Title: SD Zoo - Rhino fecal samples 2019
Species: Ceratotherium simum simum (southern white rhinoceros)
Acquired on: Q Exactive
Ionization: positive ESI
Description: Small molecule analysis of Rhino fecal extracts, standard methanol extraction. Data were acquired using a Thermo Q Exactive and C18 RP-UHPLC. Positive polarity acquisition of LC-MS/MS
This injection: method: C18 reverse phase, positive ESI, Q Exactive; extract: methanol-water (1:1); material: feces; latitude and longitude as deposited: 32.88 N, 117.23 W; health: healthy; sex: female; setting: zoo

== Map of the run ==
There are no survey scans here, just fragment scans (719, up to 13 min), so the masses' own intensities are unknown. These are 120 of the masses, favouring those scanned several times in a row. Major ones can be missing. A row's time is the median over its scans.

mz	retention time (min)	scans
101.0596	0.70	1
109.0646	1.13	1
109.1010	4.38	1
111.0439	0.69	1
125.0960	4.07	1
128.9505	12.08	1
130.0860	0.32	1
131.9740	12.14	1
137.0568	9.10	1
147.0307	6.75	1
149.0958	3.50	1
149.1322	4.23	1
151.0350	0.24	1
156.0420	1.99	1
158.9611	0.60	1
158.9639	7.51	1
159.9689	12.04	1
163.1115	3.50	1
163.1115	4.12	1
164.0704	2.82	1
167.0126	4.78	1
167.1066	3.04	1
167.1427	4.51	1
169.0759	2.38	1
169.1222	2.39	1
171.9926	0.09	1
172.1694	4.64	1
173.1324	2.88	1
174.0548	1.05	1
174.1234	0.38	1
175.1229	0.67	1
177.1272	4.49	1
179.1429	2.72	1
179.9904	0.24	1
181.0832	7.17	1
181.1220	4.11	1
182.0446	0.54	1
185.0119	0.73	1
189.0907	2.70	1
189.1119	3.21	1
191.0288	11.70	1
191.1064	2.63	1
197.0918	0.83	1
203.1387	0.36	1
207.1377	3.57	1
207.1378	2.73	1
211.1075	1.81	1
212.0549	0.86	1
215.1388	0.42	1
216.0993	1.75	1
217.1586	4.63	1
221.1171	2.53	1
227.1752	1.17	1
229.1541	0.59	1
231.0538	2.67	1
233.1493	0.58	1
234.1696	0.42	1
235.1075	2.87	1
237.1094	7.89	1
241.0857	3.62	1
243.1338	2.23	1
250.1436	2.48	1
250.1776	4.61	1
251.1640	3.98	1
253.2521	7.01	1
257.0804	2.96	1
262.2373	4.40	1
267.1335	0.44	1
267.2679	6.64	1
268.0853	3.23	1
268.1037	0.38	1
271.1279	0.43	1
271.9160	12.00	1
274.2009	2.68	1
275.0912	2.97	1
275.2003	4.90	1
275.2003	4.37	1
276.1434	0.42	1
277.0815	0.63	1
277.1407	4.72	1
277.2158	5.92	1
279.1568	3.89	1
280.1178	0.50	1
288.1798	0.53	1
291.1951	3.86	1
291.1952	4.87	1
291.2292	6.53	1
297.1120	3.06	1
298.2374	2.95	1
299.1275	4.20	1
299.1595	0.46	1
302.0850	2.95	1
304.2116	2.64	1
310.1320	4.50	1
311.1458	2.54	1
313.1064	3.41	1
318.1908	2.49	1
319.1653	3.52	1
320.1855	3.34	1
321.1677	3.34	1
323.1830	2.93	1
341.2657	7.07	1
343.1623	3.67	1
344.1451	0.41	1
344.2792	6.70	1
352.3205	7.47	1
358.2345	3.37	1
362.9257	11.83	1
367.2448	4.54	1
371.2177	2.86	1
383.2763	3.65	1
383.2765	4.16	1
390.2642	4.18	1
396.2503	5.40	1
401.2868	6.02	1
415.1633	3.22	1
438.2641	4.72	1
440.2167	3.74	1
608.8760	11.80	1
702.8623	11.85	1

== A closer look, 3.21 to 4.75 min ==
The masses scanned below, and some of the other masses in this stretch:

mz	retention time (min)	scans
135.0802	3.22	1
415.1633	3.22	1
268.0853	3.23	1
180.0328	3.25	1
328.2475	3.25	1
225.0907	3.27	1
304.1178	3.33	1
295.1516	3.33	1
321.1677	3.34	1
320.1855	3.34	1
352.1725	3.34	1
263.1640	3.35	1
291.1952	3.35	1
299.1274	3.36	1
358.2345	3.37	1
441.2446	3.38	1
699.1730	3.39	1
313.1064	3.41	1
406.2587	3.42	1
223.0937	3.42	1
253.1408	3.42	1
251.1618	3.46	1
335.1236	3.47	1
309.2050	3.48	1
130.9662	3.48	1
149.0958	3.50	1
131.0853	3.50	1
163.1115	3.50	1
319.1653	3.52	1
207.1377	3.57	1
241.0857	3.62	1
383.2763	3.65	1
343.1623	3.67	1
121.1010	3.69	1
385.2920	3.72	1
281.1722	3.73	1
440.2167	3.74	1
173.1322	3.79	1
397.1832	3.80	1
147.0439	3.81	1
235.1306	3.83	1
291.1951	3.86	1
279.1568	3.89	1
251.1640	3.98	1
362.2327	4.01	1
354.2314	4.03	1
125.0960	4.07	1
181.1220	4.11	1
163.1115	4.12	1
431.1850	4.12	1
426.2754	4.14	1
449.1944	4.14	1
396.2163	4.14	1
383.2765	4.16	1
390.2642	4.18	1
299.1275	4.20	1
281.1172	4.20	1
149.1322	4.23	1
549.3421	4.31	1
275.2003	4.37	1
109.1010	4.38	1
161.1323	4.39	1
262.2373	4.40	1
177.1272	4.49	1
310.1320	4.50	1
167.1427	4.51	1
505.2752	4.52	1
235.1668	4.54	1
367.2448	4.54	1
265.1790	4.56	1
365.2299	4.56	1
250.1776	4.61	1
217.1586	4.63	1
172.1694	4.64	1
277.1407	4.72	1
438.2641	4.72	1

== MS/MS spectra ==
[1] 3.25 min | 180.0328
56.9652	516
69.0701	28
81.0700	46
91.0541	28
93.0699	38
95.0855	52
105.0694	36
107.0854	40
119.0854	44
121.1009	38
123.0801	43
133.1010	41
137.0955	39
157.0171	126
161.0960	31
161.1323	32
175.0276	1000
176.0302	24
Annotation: Reads as calcium adduct ion (CaC7H10NO2+).

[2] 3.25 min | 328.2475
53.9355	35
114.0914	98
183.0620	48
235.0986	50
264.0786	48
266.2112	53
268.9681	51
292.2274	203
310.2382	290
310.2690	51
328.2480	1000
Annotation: Ion formula probably C18H34NO4+.
Fragment ions: 328.2480 = C18H34NO4+ (precursor) | 310.2382 = C18H32NO3+ (loss of H2O) | 292.2274 = C18H30NO2+ (loss of 2 H2O) | 266.2112 = C16H28NO2+ (loss of C2H6O2) | 114.0914 = C6H12NO+

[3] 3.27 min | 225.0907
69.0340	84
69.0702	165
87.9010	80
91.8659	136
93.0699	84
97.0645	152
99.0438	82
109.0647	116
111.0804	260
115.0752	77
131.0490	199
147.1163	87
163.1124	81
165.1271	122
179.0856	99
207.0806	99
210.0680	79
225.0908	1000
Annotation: Ion formula C15H13O2+; adduct and structure open.

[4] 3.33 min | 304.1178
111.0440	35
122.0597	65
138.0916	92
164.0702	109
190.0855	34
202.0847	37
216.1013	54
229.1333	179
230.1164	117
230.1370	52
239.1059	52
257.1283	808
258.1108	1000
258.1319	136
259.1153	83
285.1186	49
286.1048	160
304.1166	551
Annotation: Small ions: 138.0916 C8H12NO+, 122.0597 C7H8NO+.

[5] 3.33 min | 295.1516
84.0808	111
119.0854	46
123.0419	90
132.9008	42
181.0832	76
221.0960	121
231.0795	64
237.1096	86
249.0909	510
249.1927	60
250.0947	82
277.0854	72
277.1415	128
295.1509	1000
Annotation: Neutral losses: H2O to 277.1415. Small ions: 119.0854 C9H11+, 84.0808 C5H10N+. Possible markers: 84.0808 (lysine or pipecolate immonium).

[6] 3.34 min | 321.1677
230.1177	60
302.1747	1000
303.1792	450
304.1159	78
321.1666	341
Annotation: Ion formula probably C16H26NaO5+. A better scan would help confirm this. Some main peaks are unassigned, so the spectrum may be mixed.

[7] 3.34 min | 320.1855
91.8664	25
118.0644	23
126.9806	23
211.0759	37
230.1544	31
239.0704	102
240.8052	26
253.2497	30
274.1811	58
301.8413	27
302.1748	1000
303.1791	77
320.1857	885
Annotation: Likely formula C18H25NO4 ([M+H]+, ion C18H26NO4+).
Fragment ions: 320.1857 = C18H26NO4+ (precursor) | 302.1748 = C18H24NO3+ (loss of H2O)

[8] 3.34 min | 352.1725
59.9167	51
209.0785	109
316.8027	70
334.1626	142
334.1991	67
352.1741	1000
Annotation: Ion formula probably C16H27NNaO6+.
Fragment ions: 352.1741 = C16H27NNaO6+ (precursor) | 334.1626 = C16H25NNaO5+ (loss of H2O) | 209.0785 = C9H14NaO4+

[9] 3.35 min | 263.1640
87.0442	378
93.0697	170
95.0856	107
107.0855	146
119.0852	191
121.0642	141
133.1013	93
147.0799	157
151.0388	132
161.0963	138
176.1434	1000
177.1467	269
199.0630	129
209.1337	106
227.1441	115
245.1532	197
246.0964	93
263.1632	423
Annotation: Ion formula probably C16H23O3+.
Fragment ions: 263.1632 = C16H23O3+ (precursor) | 245.1532 = C16H21O2+ (loss of H2O) | 161.0963 = C11H13O+ | 151.0388 = C8H7O3+ | 147.0799 = C10H11O+ | 133.1013 = C10H13+ | 121.0642 = C8H9O+ | 119.0852 = C9H11+ | 107.0855 = C8H11+ | 95.0856 = C7H11+ | 93.0697 = C7H9+ | 87.0442 = C4H7O2+
Structure candidates for C16H22O3 [M+H]+, most likely first: 11% C=C1CCCC2(C)CC3(OC)OC(=O)C(C)=C3CC12 | 4% iso-A82775C, C=C(C)C=C=C1CC(O)C2OC2(CC=C(C)C)C1O | 3% CC1C(=O)CC2C(C)(C)CCC3OC(=O)C=C1C32C | 82% not listed

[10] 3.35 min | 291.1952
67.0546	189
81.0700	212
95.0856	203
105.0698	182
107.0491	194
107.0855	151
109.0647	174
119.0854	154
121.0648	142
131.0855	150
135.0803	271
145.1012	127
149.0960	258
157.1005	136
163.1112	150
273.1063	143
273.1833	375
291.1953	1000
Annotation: Ion formula C18H27O3+; adduct and structure open.
Fragment ions: 291.1953 = C18H27O3+ (precursor) | 163.1112 = C11H15O+ | 157.1005 = C12H13+ | 149.0960 = C10H13O+ | 145.1012 = C11H13+ | 135.0803 = C9H11O+ | 131.0855 = C10H11+ | 121.0648 = C8H9O+ | 119.0854 = C9H11+ | 109.0647 = C7H9O+ | 107.0855 = C8H11+ | 107.0491 = C7H7O+ | 105.0698 = C8H9+ | 95.0856 = C7H11+ | 81.0700 = C6H9+ | 67.0546 = C5H7+

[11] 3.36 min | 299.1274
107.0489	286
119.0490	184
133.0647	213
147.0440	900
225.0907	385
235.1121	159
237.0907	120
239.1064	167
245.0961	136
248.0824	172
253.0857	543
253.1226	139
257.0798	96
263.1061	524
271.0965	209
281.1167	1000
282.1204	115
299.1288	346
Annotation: Likely Enterolactone, O=C1OCC(Cc2cccc(O)c2)C1Cc1cccc(O)c1 (C18H18O4, [M+H]+).
Fragment ions: 299.1288 = C18H19O4+ (precursor) | 281.1167 = C18H17O3+ (loss of H2O) | 271.0965 = C16H15O4+ (loss of C2H4) | 263.1061 = C18H15O2+ (loss of 2 H2O) | 257.0798 = C15H13O4+ (loss of C3H6) | 253.1226 = C17H17O2+ (loss of CH2O2) | 253.0857 = C16H13O3+ (loss of C2H6O) | 248.0824 = C17H12O2+• | 245.0961 = C18H13O+ (loss of 3 H2O) | 239.1064 = C16H15O2+ (loss of C2H4O2) | 237.0907 = C16H13O2+ (loss of C2H6O2) | 235.1121 = C17H15O+ (loss of CH2O2 + H2O) | 225.0907 = C15H13O2+ (loss of C3H6O2) | 147.0440 = C9H7O2+ | 133.0647 = C9H9O+ | 119.0490 = C8H7O+ | 107.0489 = C7H7O+ from *Cc1cccc(O)c1
Structure candidates for C18H18O4 [M+H]+, most likely first: 74% Enterolactone, O=C1OCC(Cc2cccc(O)c2)C1Cc1cccc(O)c1 | 26% not listed

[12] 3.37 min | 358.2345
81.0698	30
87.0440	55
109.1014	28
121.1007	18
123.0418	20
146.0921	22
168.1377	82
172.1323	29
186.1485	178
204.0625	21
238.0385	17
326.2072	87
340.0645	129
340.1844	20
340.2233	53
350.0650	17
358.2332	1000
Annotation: Ion formula probably C17H32N3O5+. A better scan would help confirm this.
Fragment ions: 358.2332 = C17H32N3O5+ (precursor) | 340.2233 = C17H30N3O4+ (loss of H2O) | 326.2072 = C16H28N3O4+ (loss of CH4O) | 186.1485 = C10H20NO2+ | 172.1323 = C9H18NO2+ | 168.1377 = C10H18NO+ | 146.0921 = C5H12N3O2+ | 123.0418 = C5H5N3O+• | 121.1007 = C9H13+ | 109.1014 = C8H13+ | 87.0440 = C4H7O2+ | 81.0698 = C6H9+

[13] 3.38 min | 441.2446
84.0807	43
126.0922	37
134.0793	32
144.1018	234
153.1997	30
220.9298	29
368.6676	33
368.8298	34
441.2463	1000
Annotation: Small ions: 144.1018 C7H14NO2+, 84.0807 C5H10N+. Possible markers: 84.0807 (lysine or pipecolate immonium).

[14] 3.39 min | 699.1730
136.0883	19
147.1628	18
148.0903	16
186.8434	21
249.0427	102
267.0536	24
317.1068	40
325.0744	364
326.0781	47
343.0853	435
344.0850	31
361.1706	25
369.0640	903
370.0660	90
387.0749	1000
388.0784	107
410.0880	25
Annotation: Ranked ion formulas (unconfirmed): C34H35O14S+, score 0.57. Top candidate: [M+H]+ of C34H34O14S. If C34H35O14S+: fragment formulas: 387.0749 C16H19O9S+, 369.0640 C16H17O8S+, 343.0853 C15H19O7S+, 325.0744 C15H17O6S+, 249.0427 C9H13O6S+.

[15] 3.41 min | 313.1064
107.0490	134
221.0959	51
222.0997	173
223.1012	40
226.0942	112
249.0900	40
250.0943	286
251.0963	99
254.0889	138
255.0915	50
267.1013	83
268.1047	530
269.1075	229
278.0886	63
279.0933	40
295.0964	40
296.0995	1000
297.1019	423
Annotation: Ion formula probably C18H17O5+. A better scan would help confirm this. Some main peaks are unassigned, so the spectrum may be mixed.

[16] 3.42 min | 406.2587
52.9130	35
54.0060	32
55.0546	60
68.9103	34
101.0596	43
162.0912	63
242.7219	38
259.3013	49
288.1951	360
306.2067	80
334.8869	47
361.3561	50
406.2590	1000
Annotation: Likely formula C23H35NO5 ([M+H]+, ion C23H36NO5+).
Fragment ions: 406.2590 = C23H36NO5+ (precursor) | 306.2067 = C18H28NO3+ | 288.1951 = C18H26NO2+ | 162.0912 = C10H12NO+ | 101.0596 = C5H9O2+ | 55.0546 = C4H7+

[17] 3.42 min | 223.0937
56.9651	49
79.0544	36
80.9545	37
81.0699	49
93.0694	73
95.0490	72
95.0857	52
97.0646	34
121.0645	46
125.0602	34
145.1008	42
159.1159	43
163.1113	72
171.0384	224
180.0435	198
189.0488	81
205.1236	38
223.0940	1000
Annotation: Ion formula probably C10H16NaO4+.

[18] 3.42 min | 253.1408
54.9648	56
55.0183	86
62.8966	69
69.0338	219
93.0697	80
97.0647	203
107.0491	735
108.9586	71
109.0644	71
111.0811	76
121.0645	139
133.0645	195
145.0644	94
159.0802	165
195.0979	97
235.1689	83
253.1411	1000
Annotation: Small ions: 97.0647 C6H9O+, 69.0338 C4H5O+. Ranked ion formulas (unconfirmed): C12H22NaO4+, score 0.13.

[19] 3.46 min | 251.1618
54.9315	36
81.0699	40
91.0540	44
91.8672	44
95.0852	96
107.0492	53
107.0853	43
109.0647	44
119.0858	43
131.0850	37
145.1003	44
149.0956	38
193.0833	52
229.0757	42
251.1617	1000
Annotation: Ion formula probably C13H24NaO3+. A better scan would help confirm this.
Fragment ions: 251.1617 = C13H24NaO3+ (precursor) | 193.0833 = C9H14NaO3+ (loss of C4H10) | 149.0956 = C10H13O+ | 145.1003 = C11H13+ | 131.0850 = C10H11+ | 119.0858 = C9H11+ | 109.0647 = C7H9O+ | 107.0853 = C8H11+ | 107.0492 = C7H7O+ | 95.0852 = C7H11+ | 91.0540 = C7H7+ | 81.0699 = C6H9+
Structure candidates for C13H24O3 [M+Na]+, most likely first: 26% menthyl lactate, CC1CCC(C(C)C)C(OC(=O)C(C)O)C1 | 6% CC1CCC(C(C)C)C2(C1)OCC(CO)O2 | 4% 3-[(2E)-3,7-dimethylocta-2,6-dienoxy]propane-1,2-diol, CC(C)=CCCC(C)=CCOCC(O)CO | 64% not listed

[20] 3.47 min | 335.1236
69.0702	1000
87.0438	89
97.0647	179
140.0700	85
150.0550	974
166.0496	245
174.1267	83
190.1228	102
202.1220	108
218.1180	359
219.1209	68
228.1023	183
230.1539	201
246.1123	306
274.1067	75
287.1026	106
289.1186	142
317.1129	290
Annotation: Ion formula C16H19N2O6+; adduct and structure open.
Fragment ions: 317.1129 = C16H17N2O5+ (loss of H2O) | 289.1186 = C15H17N2O4+ (loss of CH2O2) | 287.1026 = C15H15N2O4+ (loss of CH4O2) | 274.1067 = C15H16NO4+ (loss of CH3NO2) | 246.1123 = C14H16NO3+ (loss of C2H3NO3) | 228.1023 = C14H14NO2+ | 218.1180 = C13H16NO2+ | 202.1220 = C13H16NO+ | 190.1228 = C12H16NO+ | 174.1267 = C12H16N+ | 166.0496 = C8H8NO3+ | 150.0550 = C8H8NO2+ | 140.0700 = C7H10NO2+ | 97.0647 = C6H9O+ | 87.0438 = C4H7O2+ | 69.0702 = C5H9+

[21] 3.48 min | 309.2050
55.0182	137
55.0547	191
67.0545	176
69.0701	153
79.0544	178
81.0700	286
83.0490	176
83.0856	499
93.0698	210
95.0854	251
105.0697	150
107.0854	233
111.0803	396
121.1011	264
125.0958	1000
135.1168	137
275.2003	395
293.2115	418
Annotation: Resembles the [M+H-H2O]+ spectrum of FA 18:3;O2 (m/z 293.2111); the precursor differs by +O. Ion formula C18H29O4+. The link is tentative.
Fragment ions: 135.1168 = C10H15+ | 125.0958 = C8H13O+ | 121.1011 = C9H13+ | 111.0803 = C7H11O+ | 107.0854 = C8H11+ | 105.0697 = C8H9+ | 95.0854 = C7H11+ | 93.0698 = C7H9+ | 83.0856 = C6H11+ | 83.0490 = C5H7O+ | 81.0700 = C6H9+ | 79.0544 = C6H7+ | 69.0701 = C5H9+ | 67.0545 = C5H7+ | 55.0547 = C4H7+ | 55.0182 = C3H3O+

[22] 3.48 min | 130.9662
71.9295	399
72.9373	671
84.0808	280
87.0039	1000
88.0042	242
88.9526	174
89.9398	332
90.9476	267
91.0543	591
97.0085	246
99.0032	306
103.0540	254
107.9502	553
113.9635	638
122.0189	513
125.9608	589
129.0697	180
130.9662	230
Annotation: Reads as inorganic or metal-containing ion.

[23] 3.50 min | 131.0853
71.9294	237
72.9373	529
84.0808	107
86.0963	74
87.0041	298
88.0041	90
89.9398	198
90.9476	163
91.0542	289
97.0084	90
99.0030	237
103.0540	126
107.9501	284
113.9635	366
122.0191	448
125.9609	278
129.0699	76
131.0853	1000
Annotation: Neutral losses: C2H4 to 103.0540. Small ions: 129.0699 C10H9+, 103.0540 C8H7+, 91.0542 C7H7+. Possible markers: 91.0542 (benzyl or tropylium).

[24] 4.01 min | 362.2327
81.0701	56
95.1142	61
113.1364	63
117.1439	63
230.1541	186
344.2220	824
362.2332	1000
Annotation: Ion formula C21H32NO4+; adduct and structure open.
Fragment ions: 362.2332 = C21H32NO4+ (precursor) | 344.2220 = C21H30NO3+ (loss of H2O) | 230.1541 = C15H20NO+ | 81.0701 = C6H9+

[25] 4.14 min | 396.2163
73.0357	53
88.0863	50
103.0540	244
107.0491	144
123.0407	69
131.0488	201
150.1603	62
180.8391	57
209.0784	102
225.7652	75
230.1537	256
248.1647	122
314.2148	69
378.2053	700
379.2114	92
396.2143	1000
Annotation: Likely formula C24H29NO4 ([M+H]+, ion C24H30NO4+).
Fragment ions: 396.2143 = C24H30NO4+ (precursor) | 378.2053 = C24H28NO3+ (loss of H2O) | 248.1647 = C15H22NO2+ | 230.1537 = C15H20NO+ | 131.0488 = C9H7O+ | 107.0491 = C7H7O+ | 103.0540 = C8H7+

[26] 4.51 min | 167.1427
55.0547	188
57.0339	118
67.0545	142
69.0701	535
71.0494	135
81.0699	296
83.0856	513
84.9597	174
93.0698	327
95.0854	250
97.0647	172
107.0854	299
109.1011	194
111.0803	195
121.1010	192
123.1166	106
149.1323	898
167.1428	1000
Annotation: Ion formula C11H19O+; adduct and structure open.
Fragment ions: 167.1428 = C11H19O+ (precursor) | 149.1323 = C11H17+ (loss of H2O) | 123.1166 = C9H15+ (loss of C2H4O) | 121.1010 = C9H13+ (loss of C2H6O) | 111.0803 = C7H11O+ (loss of C4H8) | 109.1011 = C8H13+ (loss of C3H6O) | 107.0854 = C8H11+ (loss of C3H8O) | 97.0647 = C6H9O+ (loss of C5H10) | 95.0854 = C7H11+ (loss of C4H8O) | 93.0698 = C7H9+ (loss of C4H10O) | 83.0856 = C6H11+ (loss of C5H8O) | 81.0699 = C6H9+ (loss of C5H10O) | 71.0494 = C4H7O+ (loss of C7H12) | 69.0701 = C5H9+ (loss of C6H10O) | 67.0545 = C5H7+ | 57.0339 = C3H5O+ | 55.0547 = C4H7+

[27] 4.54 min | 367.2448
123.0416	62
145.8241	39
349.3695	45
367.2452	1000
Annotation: Ion formula probably C19H36NaO5+.

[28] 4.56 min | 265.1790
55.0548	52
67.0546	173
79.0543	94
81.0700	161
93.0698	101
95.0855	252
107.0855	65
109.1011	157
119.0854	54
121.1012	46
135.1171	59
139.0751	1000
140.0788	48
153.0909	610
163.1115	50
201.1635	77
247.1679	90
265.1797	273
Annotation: Ion formula C16H25O3+; adduct and structure open.
Fragment ions: 265.1797 = C16H25O3+ (precursor) | 201.1635 = C15H21+ (loss of CH2O2 + H2O) | 163.1115 = C11H15O+ | 153.0909 = C9H13O2+ | 139.0751 = C8H11O2+ | 135.1171 = C10H15+ | 121.1012 = C9H13+ | 119.0854 = C9H11+ | 109.1011 = C8H13+ | 107.0855 = C8H11+ | 95.0855 = C7H11+ | 93.0698 = C7H9+ | 81.0700 = C6H9+ | 79.0543 = C6H7+ | 67.0546 = C5H7+ | 55.0548 = C4H7+

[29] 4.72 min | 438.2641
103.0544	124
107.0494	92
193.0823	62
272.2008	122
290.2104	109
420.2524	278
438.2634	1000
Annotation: Likely formula C27H35NO4 ([M+H]+, ion C27H36NO4+).
Fragment ions: 438.2634 = C27H36NO4+ (precursor) | 420.2524 = C27H34NO3+ (loss of H2O) | 290.2104 = C18H28NO2+ | 272.2008 = C18H26NO+ | 107.0494 = C7H7O+ | 103.0544 = C8H7+

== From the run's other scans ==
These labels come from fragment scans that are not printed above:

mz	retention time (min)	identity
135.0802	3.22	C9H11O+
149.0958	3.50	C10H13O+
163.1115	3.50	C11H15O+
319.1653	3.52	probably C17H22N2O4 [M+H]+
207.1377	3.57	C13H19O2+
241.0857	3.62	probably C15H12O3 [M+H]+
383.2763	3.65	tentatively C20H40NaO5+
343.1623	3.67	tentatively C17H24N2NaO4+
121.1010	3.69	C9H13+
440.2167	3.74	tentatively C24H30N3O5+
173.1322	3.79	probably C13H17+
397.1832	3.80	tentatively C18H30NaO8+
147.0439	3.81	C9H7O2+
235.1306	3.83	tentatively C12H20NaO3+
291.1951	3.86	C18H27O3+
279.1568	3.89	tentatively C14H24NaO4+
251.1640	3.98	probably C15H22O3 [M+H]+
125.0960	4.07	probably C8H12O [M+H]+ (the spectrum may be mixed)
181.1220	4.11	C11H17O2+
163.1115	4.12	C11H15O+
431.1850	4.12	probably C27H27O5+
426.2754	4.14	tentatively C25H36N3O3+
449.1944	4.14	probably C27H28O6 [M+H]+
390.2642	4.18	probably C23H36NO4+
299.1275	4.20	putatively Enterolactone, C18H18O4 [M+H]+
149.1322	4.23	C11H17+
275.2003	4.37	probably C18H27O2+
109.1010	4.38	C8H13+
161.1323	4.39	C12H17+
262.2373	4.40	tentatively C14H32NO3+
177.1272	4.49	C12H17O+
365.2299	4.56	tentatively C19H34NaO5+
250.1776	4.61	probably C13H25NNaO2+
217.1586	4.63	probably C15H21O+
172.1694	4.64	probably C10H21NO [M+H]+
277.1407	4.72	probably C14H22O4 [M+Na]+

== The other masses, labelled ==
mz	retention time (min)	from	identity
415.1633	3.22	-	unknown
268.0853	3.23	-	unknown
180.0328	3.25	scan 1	probably a calcium adduct ion
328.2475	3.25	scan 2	tentatively C18H34NO4+
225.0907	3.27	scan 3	probably C15H13O2+
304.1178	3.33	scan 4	unknown
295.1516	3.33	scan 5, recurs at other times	unknown (perhaps background, or a peak's tail)
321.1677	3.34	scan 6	tentatively C16H26NaO5+ (the spectrum may be mixed)
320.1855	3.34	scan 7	probably C18H25NO4 [M+H]+
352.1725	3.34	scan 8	tentatively C16H27NNaO6+
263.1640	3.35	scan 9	tentatively C16H23O3+
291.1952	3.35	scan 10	C18H27O3+
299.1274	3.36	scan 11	likely Enterolactone, C18H18O4 [M+H]+
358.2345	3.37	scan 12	tentatively C17H32N3O5+
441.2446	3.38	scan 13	unknown
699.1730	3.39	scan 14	unknown
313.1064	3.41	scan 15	tentatively C18H17O5+ (the spectrum may be mixed)
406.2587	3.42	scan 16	probably C23H35NO5 [M+H]+
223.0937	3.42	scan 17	tentatively C10H16NaO4+
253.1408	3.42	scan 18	unknown
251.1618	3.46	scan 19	tentatively C13H24NaO3+
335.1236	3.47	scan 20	C16H19N2O6+
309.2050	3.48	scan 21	C18H29O4+
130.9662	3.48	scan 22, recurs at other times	probably an inorganic or metal-containing ion (perhaps background, or a peak's tail)
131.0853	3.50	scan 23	unknown
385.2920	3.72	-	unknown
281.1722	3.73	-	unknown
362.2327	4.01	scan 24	C21H32NO4+
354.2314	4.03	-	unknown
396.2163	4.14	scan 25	probably C24H29NO4 [M+H]+
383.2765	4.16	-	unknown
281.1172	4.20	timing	probably [M+H-H2O]+ of the molecule that gives 299.1275 (putatively Enterolactone)
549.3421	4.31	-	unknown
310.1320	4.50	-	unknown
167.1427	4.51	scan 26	C11H19O+
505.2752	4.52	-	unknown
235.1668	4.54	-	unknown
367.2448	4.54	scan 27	tentatively C19H36NaO5+
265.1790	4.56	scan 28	C16H25O3+
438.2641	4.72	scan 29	probably C27H35NO4 [M+H]+

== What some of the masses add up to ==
- At 4.20 min, 2 masses probably come from one molecule, putatively Enterolactone (C18H18O4): 299.1275 [M+H]+ and 281.1172 [M+H-H2O]+.